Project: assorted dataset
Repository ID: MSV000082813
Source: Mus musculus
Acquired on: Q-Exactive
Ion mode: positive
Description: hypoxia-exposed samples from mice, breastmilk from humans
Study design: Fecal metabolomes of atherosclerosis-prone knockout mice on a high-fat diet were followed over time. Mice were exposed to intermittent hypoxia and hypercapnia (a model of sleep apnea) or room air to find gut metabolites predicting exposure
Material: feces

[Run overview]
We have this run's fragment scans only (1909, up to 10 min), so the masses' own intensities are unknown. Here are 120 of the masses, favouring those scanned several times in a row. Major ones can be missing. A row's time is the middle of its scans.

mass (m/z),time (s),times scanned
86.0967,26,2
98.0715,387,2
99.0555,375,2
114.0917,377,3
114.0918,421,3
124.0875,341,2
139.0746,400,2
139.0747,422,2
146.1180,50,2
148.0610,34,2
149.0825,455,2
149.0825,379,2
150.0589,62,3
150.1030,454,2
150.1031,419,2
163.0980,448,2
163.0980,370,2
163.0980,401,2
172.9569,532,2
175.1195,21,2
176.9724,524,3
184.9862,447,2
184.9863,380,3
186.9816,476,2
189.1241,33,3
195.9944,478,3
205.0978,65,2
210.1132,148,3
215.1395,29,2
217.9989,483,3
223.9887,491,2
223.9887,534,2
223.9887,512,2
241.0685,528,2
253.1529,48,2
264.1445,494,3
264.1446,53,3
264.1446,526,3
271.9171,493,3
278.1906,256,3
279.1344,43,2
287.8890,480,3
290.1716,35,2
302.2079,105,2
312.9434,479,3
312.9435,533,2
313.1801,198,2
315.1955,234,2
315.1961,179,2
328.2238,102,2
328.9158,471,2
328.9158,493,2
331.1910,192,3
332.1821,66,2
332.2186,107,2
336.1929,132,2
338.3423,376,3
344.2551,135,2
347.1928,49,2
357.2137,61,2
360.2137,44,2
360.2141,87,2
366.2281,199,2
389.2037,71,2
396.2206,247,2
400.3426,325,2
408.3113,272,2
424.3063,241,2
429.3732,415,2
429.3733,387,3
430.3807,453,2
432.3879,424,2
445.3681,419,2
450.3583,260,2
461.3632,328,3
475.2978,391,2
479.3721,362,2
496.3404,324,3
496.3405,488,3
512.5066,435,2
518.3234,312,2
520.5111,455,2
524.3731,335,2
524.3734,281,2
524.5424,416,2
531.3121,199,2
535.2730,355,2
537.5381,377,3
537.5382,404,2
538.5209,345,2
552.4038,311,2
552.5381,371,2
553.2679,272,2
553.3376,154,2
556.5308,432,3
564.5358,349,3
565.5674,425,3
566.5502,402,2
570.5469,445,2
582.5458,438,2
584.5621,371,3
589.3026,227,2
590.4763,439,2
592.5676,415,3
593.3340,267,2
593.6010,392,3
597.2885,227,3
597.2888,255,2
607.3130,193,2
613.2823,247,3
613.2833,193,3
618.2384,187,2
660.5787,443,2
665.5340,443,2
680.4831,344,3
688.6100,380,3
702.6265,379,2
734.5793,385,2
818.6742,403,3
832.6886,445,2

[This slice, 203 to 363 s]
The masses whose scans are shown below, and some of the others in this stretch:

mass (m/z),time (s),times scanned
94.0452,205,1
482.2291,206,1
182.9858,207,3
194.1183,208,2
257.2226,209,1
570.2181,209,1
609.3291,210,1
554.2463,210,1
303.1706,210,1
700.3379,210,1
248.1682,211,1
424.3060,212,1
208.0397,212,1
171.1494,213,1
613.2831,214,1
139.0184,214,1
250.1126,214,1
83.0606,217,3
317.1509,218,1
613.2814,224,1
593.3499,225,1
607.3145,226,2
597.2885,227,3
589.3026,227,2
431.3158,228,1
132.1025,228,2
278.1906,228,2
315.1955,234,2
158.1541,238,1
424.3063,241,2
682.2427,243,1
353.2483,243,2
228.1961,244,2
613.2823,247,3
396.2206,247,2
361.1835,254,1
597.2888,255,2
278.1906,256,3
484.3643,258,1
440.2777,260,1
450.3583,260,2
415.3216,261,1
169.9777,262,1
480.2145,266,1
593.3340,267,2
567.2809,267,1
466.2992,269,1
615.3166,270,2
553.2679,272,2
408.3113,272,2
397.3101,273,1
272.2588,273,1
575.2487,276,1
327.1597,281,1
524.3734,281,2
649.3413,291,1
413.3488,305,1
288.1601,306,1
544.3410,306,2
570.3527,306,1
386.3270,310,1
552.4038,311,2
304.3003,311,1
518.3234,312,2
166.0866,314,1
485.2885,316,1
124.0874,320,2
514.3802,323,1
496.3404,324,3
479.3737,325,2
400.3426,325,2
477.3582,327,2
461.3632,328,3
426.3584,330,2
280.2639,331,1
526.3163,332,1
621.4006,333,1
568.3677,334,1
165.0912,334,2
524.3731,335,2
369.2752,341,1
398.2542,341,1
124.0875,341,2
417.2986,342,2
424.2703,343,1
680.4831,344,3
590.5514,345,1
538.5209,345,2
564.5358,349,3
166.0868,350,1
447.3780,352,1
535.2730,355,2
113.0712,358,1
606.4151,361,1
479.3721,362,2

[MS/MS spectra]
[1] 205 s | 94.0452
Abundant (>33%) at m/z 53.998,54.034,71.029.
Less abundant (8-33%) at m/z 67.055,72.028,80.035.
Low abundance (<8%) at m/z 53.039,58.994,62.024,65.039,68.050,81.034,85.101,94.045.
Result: Unassigned.

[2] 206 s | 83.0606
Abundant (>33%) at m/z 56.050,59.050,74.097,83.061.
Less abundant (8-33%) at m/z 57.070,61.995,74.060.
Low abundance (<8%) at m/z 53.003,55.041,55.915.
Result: [M+H]+ of C4H6N2; best candidate, uncertain: Fomepizole, Cc1cn[nH]c1.

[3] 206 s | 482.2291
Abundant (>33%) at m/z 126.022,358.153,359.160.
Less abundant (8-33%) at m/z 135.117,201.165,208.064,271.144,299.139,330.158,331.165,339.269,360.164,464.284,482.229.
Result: By mass alone: 135.117 C10H15+.

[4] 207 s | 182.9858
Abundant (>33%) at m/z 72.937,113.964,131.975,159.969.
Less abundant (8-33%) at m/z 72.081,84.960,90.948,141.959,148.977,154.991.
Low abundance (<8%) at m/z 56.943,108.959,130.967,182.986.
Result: Likely inorganic or metal-containing ion. (p = 0.80)

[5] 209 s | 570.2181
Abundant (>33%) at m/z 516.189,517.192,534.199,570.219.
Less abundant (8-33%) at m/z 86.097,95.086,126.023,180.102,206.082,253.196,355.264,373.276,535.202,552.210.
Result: Precursor loses H2O to 552.210, 2 H2O to 534.199. By mass alone: 95.086 C7H11+, 86.097 C5H12N+.

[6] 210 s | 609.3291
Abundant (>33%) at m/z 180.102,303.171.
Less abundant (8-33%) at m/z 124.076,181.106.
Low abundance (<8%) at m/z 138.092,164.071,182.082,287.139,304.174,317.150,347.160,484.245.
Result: Tentative composition C33H45N4O7+. (p = 0.87). Likely class: Tetrapyrroles and derivatives.
Peaks:
  303.171: C17H23N2O3+
  180.102: C10H14NO2+
  124.076: C7H10NO+

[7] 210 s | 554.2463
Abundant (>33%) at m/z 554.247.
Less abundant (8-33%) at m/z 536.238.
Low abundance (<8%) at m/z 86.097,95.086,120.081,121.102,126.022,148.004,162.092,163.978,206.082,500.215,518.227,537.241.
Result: Precursor loses 2 H2O to 518.227, 3 H2O to 500.215. By mass alone: 121.102 C9H13+, 120.081 C8H10N+, 95.086 C7H11+, 86.097 C5H12N+.

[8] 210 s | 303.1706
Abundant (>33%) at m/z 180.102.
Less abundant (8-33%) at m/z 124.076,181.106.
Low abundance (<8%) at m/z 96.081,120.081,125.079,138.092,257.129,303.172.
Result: Tentative composition C17H23N2O3+. (p = 0.53).
Peaks:
  303.172: C17H23N2O3+ precursor
  180.102: C10H14NO2+
  124.076: C7H10NO+

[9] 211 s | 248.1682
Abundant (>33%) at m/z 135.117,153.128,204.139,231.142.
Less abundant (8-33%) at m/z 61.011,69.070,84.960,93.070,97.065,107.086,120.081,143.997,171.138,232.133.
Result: The ion is C12H26NO2S+. A better scan would help confirm this. (p = 0.94).
Peaks:
  231.142: C12H23O2S+ (NH3 lost)
  171.138: C10H19O2+ (C2H7NS lost)
  153.128: C10H17O+
  135.117: C10H15+
  120.081: C8H10N+
  107.086: C8H11+
  97.065: C6H9O+
  93.070: C7H9+
  69.070: C5H9+
  61.011: C2H5S+

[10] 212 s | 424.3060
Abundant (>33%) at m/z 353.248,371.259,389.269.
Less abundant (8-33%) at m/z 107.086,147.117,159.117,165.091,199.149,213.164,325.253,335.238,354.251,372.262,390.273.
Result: [M+NH4]+ of C24H38O5; probably 3-alpha-7-beta-12-keto, CC(CCC(=O)O)C1CCC2C3C(O)CC4CC(O)CCC4(C)C3CC(=O)C12C or a near isomer. (p = 0.85). Likely class: Steroids and steroid derivatives.
Chance of each structure for C24H38O5 [M+NH4]+:
  3-alpha-7-beta-12-keto, CC(CCC(=O)O)C1CCC2C3C(O)CC4CC(O)CCC4(C)C3CC(=O)C12C 47%
  CC(CCC(=O)O)C1CCC2C3C(=O)C(O)C4CC(O)CCC4(C)C3CCC12C 5%
  3alpha,12beta-Dihydroxy-11-oxo-5beta-cholan-24-oic Acid, CC(CCC(=O)O)C1CCC2C3CCC4CC(O)CCC4(C)C3C(=O)C(O)C12C 4%
  CC(CCC(=O)O)C1CCC2C3OC(=O)CC4CC(O)CCC4(C)C3CCC12C 3%
  CC(CCC(=O)O)C1CC(=O)C2C3CCC4CC(O)CCC4(C)C3CC(O)C12C 3%
  something else 38%
Peaks:
  389.269: C24H37O4+ (H2O + NH3 lost)
  371.259: C24H35O3+ (2 H2O + NH3 lost)
  353.248: C24H33O2+
  335.238: C24H31O+
  325.253: C23H33O+
  213.164: C16H21+
  199.149: C15H19+
  165.091: C10H13O2+
  159.117: C12H15+
  147.117: C11H15+
  107.086: C8H11+

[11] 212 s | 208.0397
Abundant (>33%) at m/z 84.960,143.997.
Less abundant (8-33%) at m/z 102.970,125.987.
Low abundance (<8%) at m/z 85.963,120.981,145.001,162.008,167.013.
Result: Reads as calcium adduct ion (CaC7H10N3O2+). (p = 0.80)

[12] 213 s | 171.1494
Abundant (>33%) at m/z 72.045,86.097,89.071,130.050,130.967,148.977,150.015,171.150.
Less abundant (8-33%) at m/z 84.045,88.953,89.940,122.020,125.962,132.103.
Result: The ion is C9H19N2O+. A better scan would help confirm this.

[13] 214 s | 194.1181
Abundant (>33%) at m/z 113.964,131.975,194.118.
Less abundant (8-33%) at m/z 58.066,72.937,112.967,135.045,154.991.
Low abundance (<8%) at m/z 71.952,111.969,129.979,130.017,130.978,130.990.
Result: Tentative composition C11H16NO2+. A better scan would help confirm this. Some main peaks are unassigned, so the spectrum may be mixed.

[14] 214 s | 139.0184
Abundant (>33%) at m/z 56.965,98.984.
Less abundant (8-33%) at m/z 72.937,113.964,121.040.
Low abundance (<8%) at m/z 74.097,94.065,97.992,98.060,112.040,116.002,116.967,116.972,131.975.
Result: Not annotated.

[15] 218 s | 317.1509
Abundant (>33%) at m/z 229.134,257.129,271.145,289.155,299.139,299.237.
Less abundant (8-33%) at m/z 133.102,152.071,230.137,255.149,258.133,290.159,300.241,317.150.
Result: C17H21N2O4+; most likely C17H20N2O4 as [M+H]+. No structure assigned. (p = 0.75).
Peaks:
  317.150: C17H21N2O4+ precursor
  299.139: C17H19N2O3+ (H2O lost)
  289.155: C16H21N2O3+ (CO lost)
  271.145: C16H19N2O2+ (CH2O2 lost)
  257.129: C15H17N2O2+ (C2H4O2 lost)
  255.149: C16H19N2O+ (CH2O3 lost)
  229.134: C14H17N2O+ (C3H4O3 lost)
  152.071: C8H10NO2+
  133.102: C10H13+

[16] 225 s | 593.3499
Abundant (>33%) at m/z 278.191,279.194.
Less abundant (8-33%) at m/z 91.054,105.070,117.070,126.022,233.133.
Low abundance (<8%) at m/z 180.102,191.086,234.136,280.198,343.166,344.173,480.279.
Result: By mass alone: 117.070 C9H9+, 105.070 C8H9+, 91.054 C7H7+.

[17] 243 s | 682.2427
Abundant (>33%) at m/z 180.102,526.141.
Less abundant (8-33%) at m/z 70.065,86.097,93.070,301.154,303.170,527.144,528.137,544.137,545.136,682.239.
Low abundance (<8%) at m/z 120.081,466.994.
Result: By mass alone: 120.081 C8H10N+, 93.070 C7H9+, 86.097 C5H12N+, 70.065 C4H8N+.

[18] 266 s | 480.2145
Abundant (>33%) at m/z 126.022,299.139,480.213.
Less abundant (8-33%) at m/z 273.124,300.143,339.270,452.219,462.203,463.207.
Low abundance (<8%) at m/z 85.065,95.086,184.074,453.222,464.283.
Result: Tentative composition C26H30N3O6+. (p = 0.78).
Chance of each structure for C26H29N3O6 [M+H]+:
  C=CC1=C(C)C(=Cc2[nH]c(Cc3[nH]c(C=O)c(C)c3CCC(=O)O)c(CCC(=O)O)c2C)NC1=O 5%
  C=CC1=C(C)C(=O)NC1=Cc1[nH]c(Cc2[nH]c(C=O)c(C)c2CCC(=O)O)c(CCC(=O)O)c1C 5%
  something else 90%
Peaks:
  480.213: C26H30N3O6+ precursor
  462.203: C26H28N3O5+ (H2O lost)
  452.219: C25H30N3O5+ (CO lost)
  299.139: C17H19N2O3+
  273.124: C15H17N2O3+
  95.086: C7H11+
  85.065: C5H9O+

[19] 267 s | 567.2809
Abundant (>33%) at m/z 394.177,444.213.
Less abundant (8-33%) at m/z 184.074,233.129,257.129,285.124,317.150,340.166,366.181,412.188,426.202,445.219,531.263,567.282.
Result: Not annotated.

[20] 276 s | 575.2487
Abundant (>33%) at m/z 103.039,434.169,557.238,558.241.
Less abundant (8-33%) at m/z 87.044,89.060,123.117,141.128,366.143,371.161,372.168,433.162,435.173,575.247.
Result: Tentative formulas, best first: C29H36N4NaO7+ 0.23. Precursor loses H2O to 557.238, C8H13NO5 to 372.168. By mass alone: 141.128 C9H17O+, 123.117 C9H15+, 103.039 C4H7O3+, 89.060 C4H9O2+, 87.044 C4H7O2+.

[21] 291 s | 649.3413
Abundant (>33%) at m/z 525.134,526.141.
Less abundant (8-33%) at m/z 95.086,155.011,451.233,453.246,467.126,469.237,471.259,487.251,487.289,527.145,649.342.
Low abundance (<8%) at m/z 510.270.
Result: The ion is C29H54NaO14+. Another ion of the same compound would help confirm this. Some main peaks are unassigned, so the spectrum may be mixed.

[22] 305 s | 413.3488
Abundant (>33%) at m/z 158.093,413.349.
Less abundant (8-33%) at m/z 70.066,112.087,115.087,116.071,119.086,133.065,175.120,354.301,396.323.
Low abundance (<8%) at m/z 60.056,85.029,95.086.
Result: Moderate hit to C16:0 N-Acyl Arginine, CCCCCCCCCCCCCCCC(=O)NC(CCCNC(=N)N)C(=O)O; C22H44N4O3 as [M+H]+. The formula is firmer than the structure. Branching and double-bond position are not determined by this spectrum.
Peaks:
  413.349: C22H45N4O3+ precursor
  396.323: C22H42N3O3+ (NH3 lost)
  354.301: C21H40NO3+ (CH5N3 lost)
  175.120: C6H15N4O2+
  158.093: C6H12N3O2+
  116.071: C5H10NO2+
  115.087: C5H11N2O+
  112.087: C5H10N3+
  95.086: C7H11+
  70.066: C4H8N+

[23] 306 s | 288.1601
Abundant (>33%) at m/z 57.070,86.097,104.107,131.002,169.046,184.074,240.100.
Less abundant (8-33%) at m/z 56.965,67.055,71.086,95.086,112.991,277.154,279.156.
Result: By mass alone: 104.107 C5H14NO+, 95.086 C7H11+, 86.097 C5H12N+, 71.086 C5H11+, 67.055 C5H7+, 57.070 C4H9+.

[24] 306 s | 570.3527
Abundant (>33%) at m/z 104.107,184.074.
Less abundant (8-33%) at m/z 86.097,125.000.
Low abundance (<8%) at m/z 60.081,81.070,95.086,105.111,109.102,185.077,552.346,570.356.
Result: Tentative formulas, best first: C30H49N3NaO6+ 0.44. By mass alone: 104.107 C5H14NO+, 86.097 C5H12N+, 60.081 C3H10N+.

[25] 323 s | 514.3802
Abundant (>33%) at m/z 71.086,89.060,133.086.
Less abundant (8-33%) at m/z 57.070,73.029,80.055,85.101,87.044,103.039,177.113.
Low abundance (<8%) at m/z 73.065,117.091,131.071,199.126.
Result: By mass alone: 133.086 C6H13O3+, 131.071 C6H11O3+, 117.091 C6H13O2+, 103.039 C4H7O3+, 89.060 C4H9O2+, 87.044 C4H7O2+, 85.101 C6H13+, 73.065 C4H9O+, 73.029 C3H5O2+, 71.086 C5H11+, 57.070 C4H9+.

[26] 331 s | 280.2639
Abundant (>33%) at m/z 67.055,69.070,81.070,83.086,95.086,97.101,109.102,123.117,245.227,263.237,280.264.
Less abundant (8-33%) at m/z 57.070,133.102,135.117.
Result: Tentatively the lipid FA 18:2 amide (C18H33NO, [M+H]+). (p = 0.66).
Peaks:
  280.264: C18H34NO+ precursor
  263.237: C18H31O+ (NH3 lost)
  245.227: C18H29+ (H2O + NH3 lost)
  135.117: C10H15+
  133.102: C10H13+
  123.117: C9H15+
  109.102: C8H13+
  97.101: C7H13+
  95.086: C7H11+
  83.086: C6H11+
  81.070: C6H9+
  69.070: C5H9+
  67.055: C5H7+
  57.070: C4H9+

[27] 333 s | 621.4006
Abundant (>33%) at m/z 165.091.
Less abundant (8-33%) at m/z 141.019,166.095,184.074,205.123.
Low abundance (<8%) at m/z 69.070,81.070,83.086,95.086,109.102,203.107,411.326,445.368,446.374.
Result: By mass alone: 141.019 C6H5O4+, 109.102 C8H13+, 95.086 C7H11+, 83.086 C6H11+, 81.070 C6H9+, 69.070 C5H9+.

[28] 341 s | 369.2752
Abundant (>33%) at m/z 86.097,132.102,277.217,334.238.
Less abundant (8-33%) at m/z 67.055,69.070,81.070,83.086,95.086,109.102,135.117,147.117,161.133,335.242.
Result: Tentative composition C20H37N2O4+. (p = 0.81). Likely class: Carboxylic acids and derivatives.
Peaks:
  334.238: C20H32NO3+ (H2O + NH3 lost)
  277.217: C18H29O2+ (C2H8N2O2 lost)
  161.133: C12H17+
  147.117: C11H15+
  135.117: C10H15+
  132.102: C6H14NO2+
  109.102: C8H13+
  95.086: C7H11+
  86.097: C5H12N+
  83.086: C6H11+
  81.070: C6H9+
  69.070: C5H9+
  67.055: C5H7+

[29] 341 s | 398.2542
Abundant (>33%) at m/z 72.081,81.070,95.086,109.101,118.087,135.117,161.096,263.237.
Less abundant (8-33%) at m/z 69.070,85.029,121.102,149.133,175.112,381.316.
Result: C21H36NO6+; most likely C21H35NO6 as [M+H]+. No structure assigned. (p = 0.82).
Peaks:
  263.237: C18H31O+
  175.112: C12H15O+
  161.096: C11H13O+
  149.133: C11H17+
  135.117: C10H15+
  121.102: C9H13+
  118.087: C5H12NO2+
  109.101: C8H13+
  95.086: C7H11+
  85.029: C4H5O2+
  81.070: C6H9+
  72.081: C4H10N+
  69.070: C5H9+

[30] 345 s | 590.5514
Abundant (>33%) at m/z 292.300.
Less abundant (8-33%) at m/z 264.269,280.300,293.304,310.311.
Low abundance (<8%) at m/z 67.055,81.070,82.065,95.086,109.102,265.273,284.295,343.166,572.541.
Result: [M+H]+ of Cer 38:3;O2, C38H71NO3. (p = 0.94).
Peaks:
  572.541: C38H70NO2+ (H2O lost)
  310.311: C20H40NO+
  292.300: C20H38N+
  284.295: C18H38NO+
  280.300: C19H38N+
  264.269: C18H34N+
  109.102: C8H13+
  95.086: C7H11+
  82.065: C5H8N+
  81.070: C6H9+
  67.055: C5H7+

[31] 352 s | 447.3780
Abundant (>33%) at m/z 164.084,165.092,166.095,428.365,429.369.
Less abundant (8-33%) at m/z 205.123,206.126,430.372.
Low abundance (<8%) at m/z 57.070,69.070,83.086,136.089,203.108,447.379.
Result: Precursor loses H2O to 429.369. By mass alone: 165.092 C10H13O2+, 69.070 C5H9+.

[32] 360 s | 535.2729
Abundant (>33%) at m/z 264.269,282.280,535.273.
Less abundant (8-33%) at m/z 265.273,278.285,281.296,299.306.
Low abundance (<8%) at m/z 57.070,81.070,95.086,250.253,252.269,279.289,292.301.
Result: By mass alone: 95.086 C7H11+, 81.070 C6H9+.

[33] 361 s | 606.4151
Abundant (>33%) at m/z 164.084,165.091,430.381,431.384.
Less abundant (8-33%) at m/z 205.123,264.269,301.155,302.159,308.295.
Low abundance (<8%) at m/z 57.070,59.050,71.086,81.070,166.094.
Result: By mass alone: 81.070 C6H9+, 71.086 C5H11+, 59.050 C3H7O+, 57.070 C4H9+.

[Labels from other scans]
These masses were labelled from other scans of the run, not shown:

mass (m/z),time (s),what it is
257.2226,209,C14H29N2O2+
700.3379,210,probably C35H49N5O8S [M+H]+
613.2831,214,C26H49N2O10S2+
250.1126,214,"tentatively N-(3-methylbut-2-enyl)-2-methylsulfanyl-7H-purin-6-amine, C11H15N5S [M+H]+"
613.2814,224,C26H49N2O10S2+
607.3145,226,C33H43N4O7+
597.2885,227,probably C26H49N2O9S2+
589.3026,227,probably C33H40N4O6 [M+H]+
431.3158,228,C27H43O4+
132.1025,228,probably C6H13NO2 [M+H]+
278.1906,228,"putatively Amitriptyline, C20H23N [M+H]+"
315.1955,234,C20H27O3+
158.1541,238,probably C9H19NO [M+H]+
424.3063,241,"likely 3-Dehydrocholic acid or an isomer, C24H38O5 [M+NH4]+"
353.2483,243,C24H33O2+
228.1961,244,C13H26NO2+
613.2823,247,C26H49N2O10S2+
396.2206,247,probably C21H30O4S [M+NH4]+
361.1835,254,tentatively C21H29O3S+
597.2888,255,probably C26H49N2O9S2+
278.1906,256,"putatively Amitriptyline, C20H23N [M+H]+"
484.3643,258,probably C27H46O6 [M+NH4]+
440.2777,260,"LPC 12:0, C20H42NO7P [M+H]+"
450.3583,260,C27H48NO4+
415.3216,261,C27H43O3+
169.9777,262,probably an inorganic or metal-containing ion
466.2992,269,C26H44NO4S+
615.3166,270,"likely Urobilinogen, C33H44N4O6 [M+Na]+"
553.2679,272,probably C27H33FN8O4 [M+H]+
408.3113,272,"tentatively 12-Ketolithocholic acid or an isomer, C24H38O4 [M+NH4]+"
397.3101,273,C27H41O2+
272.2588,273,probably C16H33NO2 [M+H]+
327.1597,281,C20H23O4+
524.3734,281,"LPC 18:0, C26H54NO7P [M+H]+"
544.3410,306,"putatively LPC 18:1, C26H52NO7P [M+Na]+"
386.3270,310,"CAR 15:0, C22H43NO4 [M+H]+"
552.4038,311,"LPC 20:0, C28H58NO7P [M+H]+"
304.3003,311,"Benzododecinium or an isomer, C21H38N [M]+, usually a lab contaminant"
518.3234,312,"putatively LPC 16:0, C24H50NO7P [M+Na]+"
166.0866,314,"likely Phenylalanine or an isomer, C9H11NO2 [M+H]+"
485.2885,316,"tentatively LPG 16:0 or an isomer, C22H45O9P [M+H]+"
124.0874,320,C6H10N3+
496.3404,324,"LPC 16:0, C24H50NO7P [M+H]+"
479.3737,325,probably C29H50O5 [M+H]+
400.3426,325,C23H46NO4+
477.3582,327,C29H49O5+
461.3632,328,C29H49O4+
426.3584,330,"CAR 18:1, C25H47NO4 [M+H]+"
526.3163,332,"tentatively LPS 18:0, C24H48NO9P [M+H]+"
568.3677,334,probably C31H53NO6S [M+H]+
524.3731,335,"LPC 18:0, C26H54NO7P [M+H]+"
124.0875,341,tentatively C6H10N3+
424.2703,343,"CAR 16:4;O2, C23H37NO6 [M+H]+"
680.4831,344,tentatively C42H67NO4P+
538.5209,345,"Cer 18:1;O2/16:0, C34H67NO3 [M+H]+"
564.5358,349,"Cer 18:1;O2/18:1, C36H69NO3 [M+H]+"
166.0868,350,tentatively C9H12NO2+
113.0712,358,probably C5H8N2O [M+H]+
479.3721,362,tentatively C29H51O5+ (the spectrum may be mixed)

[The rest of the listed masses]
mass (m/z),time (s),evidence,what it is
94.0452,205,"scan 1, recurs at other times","unlabelled (perhaps background, or a peak's tail)"
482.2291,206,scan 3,unlabelled
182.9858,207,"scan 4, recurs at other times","probably an inorganic or metal-containing ion (perhaps background, or a peak's tail)"
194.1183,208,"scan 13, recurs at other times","tentatively C11H16NO2+ (the spectrum may be mixed) (perhaps background, or a peak's tail)"
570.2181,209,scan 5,unlabelled
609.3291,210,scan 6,tentatively C33H45N4O7+
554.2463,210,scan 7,unlabelled
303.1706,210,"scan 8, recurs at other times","tentatively C17H23N2O3+ (perhaps background, or a peak's tail)"
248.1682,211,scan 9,probably C12H26NO2S+
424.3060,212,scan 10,"likely 3-alpha-7-beta-12-keto or an isomer, C24H38O5 [M+NH4]+"
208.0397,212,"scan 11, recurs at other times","probably a calcium adduct ion (perhaps background, or a peak's tail)"
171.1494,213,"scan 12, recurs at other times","probably C9H19N2O+ (perhaps background, or a peak's tail)"
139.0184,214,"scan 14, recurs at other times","unlabelled (perhaps background, or a peak's tail)"
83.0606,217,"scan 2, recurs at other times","tentatively Fomepizole, C4H6N2 [M+H]+ (perhaps background, or a peak's tail)"
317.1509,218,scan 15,probably C17H20N2O4 [M+H]+
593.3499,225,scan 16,unlabelled
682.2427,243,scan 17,unlabelled
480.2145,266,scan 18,tentatively C26H30N3O6+
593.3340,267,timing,probably [M+H]+ of the molecule that gives 615.3166 (likely Urobilinogen)
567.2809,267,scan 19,unlabelled
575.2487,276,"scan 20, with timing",probably [M+Na]+ of the molecule that gives 553.2679 (C27H33FN8O4)
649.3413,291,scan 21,probably C29H54NaO14+ (the spectrum may be mixed)
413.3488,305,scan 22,"tentatively C16:0 N-Acyl Arginine or an isomer, C22H44N4O3 [M+H]+"
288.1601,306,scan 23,unlabelled
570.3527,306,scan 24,unlabelled
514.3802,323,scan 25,unlabelled
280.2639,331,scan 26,"tentatively FA 18:2 amide, C18H33NO [M+H]+"
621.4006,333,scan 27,unlabelled
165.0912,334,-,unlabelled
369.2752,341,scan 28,tentatively C20H37N2O4+
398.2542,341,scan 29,probably C21H35NO6 [M+H]+
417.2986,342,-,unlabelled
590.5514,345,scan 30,"Cer 38:3;O2, C38H71NO3 [M+H]+"
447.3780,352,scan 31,unlabelled
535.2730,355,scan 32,unlabelled
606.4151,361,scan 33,unlabelled

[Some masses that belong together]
- At 270 s, 2 masses probably come from one molecule, likely Urobilinogen (C33H44N4O6): 615.3166 [M+Na]+ and 593.3340 [M+H]+.
- At 272 s, 2 masses probably come from one molecule, C27H33FN8O4: 553.2679 [M+H]+ and 575.2487 [M+Na]+.